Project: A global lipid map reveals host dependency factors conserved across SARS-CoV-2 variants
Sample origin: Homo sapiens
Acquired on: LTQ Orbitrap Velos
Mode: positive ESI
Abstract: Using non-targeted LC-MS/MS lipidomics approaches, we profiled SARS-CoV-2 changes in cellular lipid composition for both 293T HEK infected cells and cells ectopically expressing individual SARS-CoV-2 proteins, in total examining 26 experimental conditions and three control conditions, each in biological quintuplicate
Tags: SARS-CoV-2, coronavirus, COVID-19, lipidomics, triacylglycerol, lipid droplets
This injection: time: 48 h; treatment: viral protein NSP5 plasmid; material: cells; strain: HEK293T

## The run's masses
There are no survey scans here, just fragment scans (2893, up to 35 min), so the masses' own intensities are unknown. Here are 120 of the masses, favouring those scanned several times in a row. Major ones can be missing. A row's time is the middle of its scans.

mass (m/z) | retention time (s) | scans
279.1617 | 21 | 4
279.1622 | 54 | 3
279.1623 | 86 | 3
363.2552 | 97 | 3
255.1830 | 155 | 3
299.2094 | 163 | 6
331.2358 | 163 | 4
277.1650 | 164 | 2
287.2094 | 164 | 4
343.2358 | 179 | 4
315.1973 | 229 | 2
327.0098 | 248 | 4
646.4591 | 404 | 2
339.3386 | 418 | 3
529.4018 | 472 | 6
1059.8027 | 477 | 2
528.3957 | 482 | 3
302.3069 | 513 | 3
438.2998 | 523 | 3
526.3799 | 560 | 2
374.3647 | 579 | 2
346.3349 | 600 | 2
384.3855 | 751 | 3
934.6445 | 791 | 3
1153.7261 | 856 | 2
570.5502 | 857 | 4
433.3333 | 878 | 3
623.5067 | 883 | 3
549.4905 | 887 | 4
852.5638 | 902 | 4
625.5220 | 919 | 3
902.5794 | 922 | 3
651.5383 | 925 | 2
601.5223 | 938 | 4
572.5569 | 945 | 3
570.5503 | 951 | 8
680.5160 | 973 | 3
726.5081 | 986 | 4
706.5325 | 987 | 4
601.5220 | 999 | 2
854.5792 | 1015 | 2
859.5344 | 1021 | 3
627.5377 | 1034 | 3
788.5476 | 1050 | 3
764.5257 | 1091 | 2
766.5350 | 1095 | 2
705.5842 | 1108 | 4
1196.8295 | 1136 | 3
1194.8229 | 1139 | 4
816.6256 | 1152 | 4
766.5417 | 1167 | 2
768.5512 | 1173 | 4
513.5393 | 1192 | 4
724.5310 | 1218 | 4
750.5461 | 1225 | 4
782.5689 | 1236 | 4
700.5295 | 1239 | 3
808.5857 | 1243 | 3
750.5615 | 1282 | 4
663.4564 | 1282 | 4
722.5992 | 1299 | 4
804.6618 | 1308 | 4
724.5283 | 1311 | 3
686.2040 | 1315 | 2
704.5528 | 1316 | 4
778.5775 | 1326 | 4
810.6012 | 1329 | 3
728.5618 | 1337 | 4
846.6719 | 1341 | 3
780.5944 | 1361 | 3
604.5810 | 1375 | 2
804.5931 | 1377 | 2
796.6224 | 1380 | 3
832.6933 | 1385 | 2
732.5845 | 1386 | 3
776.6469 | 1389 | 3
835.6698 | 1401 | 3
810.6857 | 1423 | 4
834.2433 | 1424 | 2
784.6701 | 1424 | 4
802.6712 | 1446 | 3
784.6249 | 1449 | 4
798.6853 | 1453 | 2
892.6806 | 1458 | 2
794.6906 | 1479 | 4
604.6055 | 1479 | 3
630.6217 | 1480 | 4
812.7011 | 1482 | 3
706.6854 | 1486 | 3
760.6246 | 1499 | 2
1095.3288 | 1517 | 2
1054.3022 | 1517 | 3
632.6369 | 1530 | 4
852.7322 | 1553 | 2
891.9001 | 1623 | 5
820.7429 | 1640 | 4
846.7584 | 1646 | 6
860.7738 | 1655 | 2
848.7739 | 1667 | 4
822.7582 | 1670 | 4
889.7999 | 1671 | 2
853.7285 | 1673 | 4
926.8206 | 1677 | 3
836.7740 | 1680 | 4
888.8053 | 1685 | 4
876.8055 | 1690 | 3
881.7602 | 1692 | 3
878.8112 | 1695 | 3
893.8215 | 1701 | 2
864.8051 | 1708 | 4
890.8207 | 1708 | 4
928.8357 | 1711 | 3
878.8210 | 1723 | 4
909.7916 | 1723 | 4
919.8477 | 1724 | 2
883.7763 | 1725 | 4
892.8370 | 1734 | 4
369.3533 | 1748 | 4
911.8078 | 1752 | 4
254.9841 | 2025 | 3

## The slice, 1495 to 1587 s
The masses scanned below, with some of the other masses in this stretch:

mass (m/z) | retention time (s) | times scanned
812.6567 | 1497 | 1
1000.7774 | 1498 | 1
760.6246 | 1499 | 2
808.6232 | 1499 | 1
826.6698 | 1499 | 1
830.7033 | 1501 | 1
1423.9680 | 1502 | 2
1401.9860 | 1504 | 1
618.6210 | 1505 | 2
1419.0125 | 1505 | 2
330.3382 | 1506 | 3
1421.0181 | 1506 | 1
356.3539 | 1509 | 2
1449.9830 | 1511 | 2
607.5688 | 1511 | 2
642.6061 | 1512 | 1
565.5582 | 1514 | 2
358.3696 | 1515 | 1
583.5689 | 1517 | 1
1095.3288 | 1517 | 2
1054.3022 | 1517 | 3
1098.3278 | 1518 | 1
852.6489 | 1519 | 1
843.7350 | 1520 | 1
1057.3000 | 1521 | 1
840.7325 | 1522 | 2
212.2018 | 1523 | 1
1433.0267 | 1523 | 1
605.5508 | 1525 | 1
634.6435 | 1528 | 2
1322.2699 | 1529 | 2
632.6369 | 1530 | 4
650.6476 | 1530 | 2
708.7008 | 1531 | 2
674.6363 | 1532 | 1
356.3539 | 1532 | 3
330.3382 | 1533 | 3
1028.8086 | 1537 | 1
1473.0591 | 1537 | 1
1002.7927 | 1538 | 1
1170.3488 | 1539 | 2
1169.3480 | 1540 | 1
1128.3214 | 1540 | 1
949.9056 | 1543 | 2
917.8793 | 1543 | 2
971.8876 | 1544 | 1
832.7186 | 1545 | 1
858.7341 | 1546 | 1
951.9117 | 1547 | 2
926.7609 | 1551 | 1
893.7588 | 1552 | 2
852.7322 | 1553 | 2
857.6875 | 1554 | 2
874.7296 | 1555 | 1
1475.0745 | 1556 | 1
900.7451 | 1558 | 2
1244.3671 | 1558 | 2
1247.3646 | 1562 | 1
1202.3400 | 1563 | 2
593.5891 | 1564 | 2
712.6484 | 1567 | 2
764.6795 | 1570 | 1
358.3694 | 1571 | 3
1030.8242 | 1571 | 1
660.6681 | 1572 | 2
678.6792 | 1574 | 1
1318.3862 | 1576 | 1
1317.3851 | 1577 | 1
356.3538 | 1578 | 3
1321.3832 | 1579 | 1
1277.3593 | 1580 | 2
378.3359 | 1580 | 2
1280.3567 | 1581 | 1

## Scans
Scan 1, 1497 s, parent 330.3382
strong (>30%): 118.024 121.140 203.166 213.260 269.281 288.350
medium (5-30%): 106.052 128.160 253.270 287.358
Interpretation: Tentative composition C20H44NO2+. Some main peaks are unassigned, so the spectrum may be mixed.

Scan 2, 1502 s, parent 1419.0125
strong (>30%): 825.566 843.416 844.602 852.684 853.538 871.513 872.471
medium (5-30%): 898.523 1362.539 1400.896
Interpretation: Tentative composition C77H146NO17P2+. Some main peaks are unassigned, so the spectrum may be mixed.

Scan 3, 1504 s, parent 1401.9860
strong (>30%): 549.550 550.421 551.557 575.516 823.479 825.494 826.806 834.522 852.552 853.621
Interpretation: Tentative composition C77H143O17P2+. Another ion of the same compound would help confirm this. Some main peaks are unassigned, so the spectrum may be mixed.

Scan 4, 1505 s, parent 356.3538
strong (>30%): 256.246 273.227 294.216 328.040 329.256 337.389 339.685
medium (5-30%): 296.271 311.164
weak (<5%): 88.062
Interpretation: The ion is C22H46NO2+.

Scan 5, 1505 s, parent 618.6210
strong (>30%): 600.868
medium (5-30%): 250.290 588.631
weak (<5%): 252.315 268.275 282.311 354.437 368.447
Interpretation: Tentative composition C41H80NO2+. A better scan would help confirm this. Some main peaks are unassigned, so the spectrum may be mixed.

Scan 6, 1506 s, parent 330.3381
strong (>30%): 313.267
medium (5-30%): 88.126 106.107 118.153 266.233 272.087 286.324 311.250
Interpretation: Tentative composition C20H44NO2+. Some main peaks are unassigned, so the spectrum may be mixed.

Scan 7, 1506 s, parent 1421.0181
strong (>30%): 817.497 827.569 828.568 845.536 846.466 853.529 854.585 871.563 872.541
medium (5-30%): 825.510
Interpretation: Tentative composition C77H146NO17P2+. What was isolated is the M+2 isotope of that ion.

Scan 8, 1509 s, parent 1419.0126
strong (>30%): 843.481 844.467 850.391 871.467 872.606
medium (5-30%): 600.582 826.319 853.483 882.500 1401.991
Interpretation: Tentative composition C77H146NO17P2+. Some main peaks are unassigned, so the spectrum may be mixed.

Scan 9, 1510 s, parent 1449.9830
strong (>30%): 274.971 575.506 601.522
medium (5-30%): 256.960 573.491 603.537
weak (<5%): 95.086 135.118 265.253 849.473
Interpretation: Tentative composition C79H144NaO17P2+.
Peak formulas, by exact mass:
- m/z 274.971 C3H10NaO9P2+
- m/z 265.253 C18H33O+
- m/z 256.960 C3H8NaO8P2+
- m/z 135.118 C10H15+
- m/z 95.086 C7H11+

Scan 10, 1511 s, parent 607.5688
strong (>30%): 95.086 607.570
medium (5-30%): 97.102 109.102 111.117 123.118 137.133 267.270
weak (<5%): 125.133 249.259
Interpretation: The ion is C39H75O4+. Likely class: Glycerolipids.
Peak formulas, by exact mass:
- m/z 607.570 C39H75O4+ (precursor)
- m/z 267.270 C18H35O+
- m/z 249.259 C18H33+
- m/z 137.133 C10H17+
- m/z 125.133 C9H17+
- m/z 123.118 C9H15+
- m/z 111.117 C8H15+
- m/z 109.102 C8H13+
- m/z 97.102 C7H13+
- m/z 95.086 C7H11+

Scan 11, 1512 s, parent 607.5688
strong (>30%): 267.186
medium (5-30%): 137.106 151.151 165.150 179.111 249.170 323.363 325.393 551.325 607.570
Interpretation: The ion is C39H75O4+. A better scan would help confirm this. Some main peaks are unassigned, so the spectrum may be mixed.

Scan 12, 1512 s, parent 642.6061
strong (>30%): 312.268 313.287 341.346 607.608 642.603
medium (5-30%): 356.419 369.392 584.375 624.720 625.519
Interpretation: Tentative composition C39H80NO5+. A better scan would help confirm this.

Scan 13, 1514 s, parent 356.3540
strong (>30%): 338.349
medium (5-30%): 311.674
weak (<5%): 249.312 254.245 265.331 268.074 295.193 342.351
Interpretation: Tentative composition C22H46NO2+. Some main peaks are unassigned, so the spectrum may be mixed.

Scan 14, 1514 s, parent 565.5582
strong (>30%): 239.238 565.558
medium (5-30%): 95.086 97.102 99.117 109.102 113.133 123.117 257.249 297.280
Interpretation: Tentative formulas, best first: C37H73O3+ 0.81. Top candidate: [M+H]+ of C37H72O3. Under C37H73O3+: fragments: 297.280 C19H37O2+, 257.249 C16H33O2+, 239.238 C16H31O+, 123.117 C9H15+, 113.133 C8H17+, 109.102 C8H13+, 99.117 C7H15+, 97.102 C7H13+, 95.086 C7H11+.

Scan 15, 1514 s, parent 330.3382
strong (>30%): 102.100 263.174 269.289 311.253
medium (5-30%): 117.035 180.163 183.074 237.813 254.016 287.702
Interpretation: Tentative composition C20H44NO2+. Some main peaks are unassigned, so the spectrum may be mixed.

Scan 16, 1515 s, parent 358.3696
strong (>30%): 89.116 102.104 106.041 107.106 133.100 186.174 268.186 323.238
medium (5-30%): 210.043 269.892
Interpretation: Tentative composition C22H48NO2+.

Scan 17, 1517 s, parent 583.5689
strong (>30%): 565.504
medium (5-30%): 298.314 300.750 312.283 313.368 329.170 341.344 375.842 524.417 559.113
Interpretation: Tentative composition C37H75O4+. A better scan would help confirm this. Some main peaks are unassigned, so the spectrum may be mixed.

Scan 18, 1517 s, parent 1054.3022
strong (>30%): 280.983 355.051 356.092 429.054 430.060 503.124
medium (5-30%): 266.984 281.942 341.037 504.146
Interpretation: Likely siloxane background ion. A better scan would help confirm this.

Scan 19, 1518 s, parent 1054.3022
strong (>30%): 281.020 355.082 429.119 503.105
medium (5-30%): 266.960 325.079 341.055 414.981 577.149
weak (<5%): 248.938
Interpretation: Likely siloxane background ion. A better scan would help confirm this.

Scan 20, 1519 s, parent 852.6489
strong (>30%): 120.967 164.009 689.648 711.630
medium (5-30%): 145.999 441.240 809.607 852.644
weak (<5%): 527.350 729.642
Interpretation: Likely formula C47H92NO8P ([M+Na]+, ion C47H92NNaO8P+). Likely class: Glycerophospholipids.
Peak formulas, by exact mass:
- m/z 852.644 C47H92NNaO8P+ (precursor)
- m/z 809.607 C45H87NaO8P+ (loss of C2H5N)
- m/z 711.630 C45H84NaO4+ (loss of C2H8NO4P)
- m/z 689.648 C45H85O4+ (loss of C2H7NNaO4P)
- m/z 441.240 C21H39NaO6P+
- m/z 164.009 C2H8NNaO4P+
- m/z 145.999 C2H6NNaO3P+

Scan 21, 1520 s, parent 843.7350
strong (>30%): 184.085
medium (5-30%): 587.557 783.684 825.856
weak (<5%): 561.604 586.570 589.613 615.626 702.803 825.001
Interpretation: Probably SM 44:1;O2, C49H99N2O6P, as [M+H]+. A better scan would help confirm this.
Peak formulas, by exact mass:
- m/z 587.557 C36H76O3P+
- m/z 184.085 C8H12N2O3+•

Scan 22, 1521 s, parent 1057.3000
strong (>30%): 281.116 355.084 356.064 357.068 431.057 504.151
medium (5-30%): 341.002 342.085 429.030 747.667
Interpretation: Likely siloxane background ion. A better scan would help confirm this.

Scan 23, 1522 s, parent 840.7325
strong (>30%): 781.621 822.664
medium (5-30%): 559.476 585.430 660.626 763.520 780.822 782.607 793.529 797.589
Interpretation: Tentative composition C50H98NO8+. A better scan would help confirm this. Some main peaks are unassigned, so the spectrum may be mixed.

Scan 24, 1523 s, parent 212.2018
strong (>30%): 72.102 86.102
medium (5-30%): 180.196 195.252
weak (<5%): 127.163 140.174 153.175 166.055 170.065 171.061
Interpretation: Tentative composition C13H26NO+. Some main peaks are unassigned, so the spectrum may be mixed.

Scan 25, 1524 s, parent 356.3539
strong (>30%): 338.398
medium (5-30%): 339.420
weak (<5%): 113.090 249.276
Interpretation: The ion is C22H46NO2+. Some main peaks are unassigned, so the spectrum may be mixed.

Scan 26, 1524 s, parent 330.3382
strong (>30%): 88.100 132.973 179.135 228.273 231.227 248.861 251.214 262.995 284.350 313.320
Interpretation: Tentative composition C20H44NO2+. Some main peaks are unassigned, so the spectrum may be mixed.

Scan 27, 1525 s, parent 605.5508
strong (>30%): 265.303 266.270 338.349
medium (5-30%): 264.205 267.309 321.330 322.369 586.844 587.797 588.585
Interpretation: Tentative composition C37H74NaO4+. Another ion of the same compound would help confirm this.

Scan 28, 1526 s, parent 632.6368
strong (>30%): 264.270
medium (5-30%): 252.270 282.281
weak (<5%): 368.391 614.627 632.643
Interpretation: Cer 18:1;O2/24:0, C42H83NO3, [M+H-H2O]+; ceramide by its class-specific fragments. Double-bond positions are not determined.
Peak formulas, by exact mass:
- m/z 632.643 C42H82NO2+ (precursor)
- m/z 282.281 C18H36NO+
- m/z 264.270 C18H34N+
- m/z 252.270 C17H34N+

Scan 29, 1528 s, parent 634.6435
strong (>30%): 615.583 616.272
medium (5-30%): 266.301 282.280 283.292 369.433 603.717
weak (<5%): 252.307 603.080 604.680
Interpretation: Tentative composition C42H82NO2+. What was isolated is the M+2 isotope of that ion.

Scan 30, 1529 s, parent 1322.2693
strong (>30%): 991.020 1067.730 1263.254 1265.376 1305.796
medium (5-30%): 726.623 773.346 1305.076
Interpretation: The ion is C84H166N2NaO6+. Another ion of the same compound would help confirm this. Some main peaks are unassigned, so the spectrum may be mixed.

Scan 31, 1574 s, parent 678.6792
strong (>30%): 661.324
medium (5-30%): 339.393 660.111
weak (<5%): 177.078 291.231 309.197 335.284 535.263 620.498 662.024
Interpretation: Tentative composition C44H88NO3+. A better scan would help confirm this. Some main peaks are unassigned, so the spectrum may be mixed.

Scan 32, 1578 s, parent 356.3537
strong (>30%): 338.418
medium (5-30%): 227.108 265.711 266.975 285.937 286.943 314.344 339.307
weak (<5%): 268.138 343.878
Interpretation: The ion is C22H46NO2+. Some main peaks are unassigned, so the spectrum may be mixed.

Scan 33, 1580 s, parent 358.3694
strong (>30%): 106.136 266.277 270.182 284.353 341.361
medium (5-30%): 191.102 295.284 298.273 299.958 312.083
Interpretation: Tentative composition C22H48NO2+. Some main peaks are unassigned, so the spectrum may be mixed.

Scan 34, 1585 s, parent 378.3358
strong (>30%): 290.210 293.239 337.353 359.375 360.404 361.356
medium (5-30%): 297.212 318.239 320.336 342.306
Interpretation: The ion is C22H45NNaO2+. Another ion of the same compound would help confirm this. Some main peaks are unassigned, so the spectrum may be mixed.

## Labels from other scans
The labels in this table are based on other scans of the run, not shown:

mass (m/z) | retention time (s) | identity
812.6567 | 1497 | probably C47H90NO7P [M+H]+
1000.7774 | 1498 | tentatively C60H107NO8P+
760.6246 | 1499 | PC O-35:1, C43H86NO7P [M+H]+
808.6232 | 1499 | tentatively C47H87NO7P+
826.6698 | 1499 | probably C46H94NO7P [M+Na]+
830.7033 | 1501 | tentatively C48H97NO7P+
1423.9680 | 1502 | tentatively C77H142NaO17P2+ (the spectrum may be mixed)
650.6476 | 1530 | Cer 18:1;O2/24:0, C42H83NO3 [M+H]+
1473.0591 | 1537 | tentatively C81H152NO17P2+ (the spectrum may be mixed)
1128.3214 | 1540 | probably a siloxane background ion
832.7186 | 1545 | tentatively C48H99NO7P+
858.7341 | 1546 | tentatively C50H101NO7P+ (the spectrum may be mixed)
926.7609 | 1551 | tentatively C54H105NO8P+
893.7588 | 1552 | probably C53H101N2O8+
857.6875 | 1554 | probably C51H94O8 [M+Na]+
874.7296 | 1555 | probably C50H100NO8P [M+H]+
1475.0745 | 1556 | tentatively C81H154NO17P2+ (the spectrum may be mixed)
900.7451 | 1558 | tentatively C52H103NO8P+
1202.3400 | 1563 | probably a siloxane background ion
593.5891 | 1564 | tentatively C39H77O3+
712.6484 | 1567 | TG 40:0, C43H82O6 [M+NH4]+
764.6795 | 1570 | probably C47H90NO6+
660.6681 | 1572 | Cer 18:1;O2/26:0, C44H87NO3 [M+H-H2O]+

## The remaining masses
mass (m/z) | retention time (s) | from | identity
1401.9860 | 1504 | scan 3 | tentatively C77H143O17P2+ (the spectrum may be mixed)
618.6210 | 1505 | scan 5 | tentatively C41H80NO2+ (the spectrum may be mixed)
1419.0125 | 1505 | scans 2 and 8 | tentatively C77H146NO17P2+ (the spectrum may be mixed)
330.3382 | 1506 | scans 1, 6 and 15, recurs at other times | tentatively C20H44NO2+ (the spectrum may be mixed) (perhaps background, or a peak's tail)
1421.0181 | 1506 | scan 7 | perhaps an isotope peak of C77H146NO17P2+
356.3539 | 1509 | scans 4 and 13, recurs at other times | probably C22H46NO2+ (perhaps background, or a peak's tail)
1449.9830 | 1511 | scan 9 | tentatively C79H144NaO17P2+
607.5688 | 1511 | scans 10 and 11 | C39H75O4+
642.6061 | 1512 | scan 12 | tentatively C39H80NO5+
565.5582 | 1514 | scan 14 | no label
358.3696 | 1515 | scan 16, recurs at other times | tentatively C22H48NO2+ (perhaps background, or a peak's tail)
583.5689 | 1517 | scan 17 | tentatively C37H75O4+ (the spectrum may be mixed)
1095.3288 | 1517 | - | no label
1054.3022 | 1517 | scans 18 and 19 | probably a siloxane background ion
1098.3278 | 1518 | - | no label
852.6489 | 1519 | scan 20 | probably C47H92NO8P [M+Na]+
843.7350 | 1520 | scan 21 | likely SM 44:1;O2, C49H99N2O6P [M+H]+
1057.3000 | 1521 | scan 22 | probably a siloxane background ion
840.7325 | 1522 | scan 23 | tentatively C50H98NO8+ (the spectrum may be mixed)
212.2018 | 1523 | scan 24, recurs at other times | tentatively C13H26NO+ (the spectrum may be mixed) (perhaps background, or a peak's tail)
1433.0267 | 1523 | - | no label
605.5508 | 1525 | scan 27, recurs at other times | tentatively C37H74NaO4+ (perhaps background, or a peak's tail)
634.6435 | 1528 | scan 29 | perhaps an isotope peak of C42H82NO2+
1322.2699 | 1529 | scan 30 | probably C84H166N2NaO6+ (the spectrum may be mixed)
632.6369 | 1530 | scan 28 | Cer 18:1;O2/24:0, C42H83NO3 [M+H-H2O]+
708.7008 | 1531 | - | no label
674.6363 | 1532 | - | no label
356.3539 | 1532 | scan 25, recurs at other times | probably C22H46NO2+ (the spectrum may be mixed) (perhaps background, or a peak's tail)
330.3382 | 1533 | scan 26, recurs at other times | tentatively C20H44NO2+ (the spectrum may be mixed) (perhaps background, or a peak's tail)
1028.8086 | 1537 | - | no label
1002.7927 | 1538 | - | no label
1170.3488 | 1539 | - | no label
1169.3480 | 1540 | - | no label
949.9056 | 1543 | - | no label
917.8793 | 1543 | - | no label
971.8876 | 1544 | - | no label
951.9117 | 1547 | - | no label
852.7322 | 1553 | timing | probably [M+NH4]+ of the molecule that gives 857.6875 (C51H94O8)
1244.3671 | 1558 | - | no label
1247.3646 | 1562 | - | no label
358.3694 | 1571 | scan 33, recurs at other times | tentatively C22H48NO2+ (the spectrum may be mixed) (perhaps background, or a peak's tail)
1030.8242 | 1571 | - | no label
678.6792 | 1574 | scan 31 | tentatively C44H88NO3+ (the spectrum may be mixed)
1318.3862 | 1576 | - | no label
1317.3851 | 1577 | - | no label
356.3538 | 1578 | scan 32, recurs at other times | probably C22H46NO2+ (the spectrum may be mixed) (perhaps background, or a peak's tail)
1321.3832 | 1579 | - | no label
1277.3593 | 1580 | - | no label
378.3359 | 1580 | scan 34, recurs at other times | probably C22H45NNaO2+ (the spectrum may be mixed) (perhaps background, or a peak's tail)
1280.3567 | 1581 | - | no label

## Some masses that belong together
- At 1554 s, 2 masses probably come from one molecule, C51H94O8: 857.6875 [M+Na]+ and 852.7322 [M+NH4]+.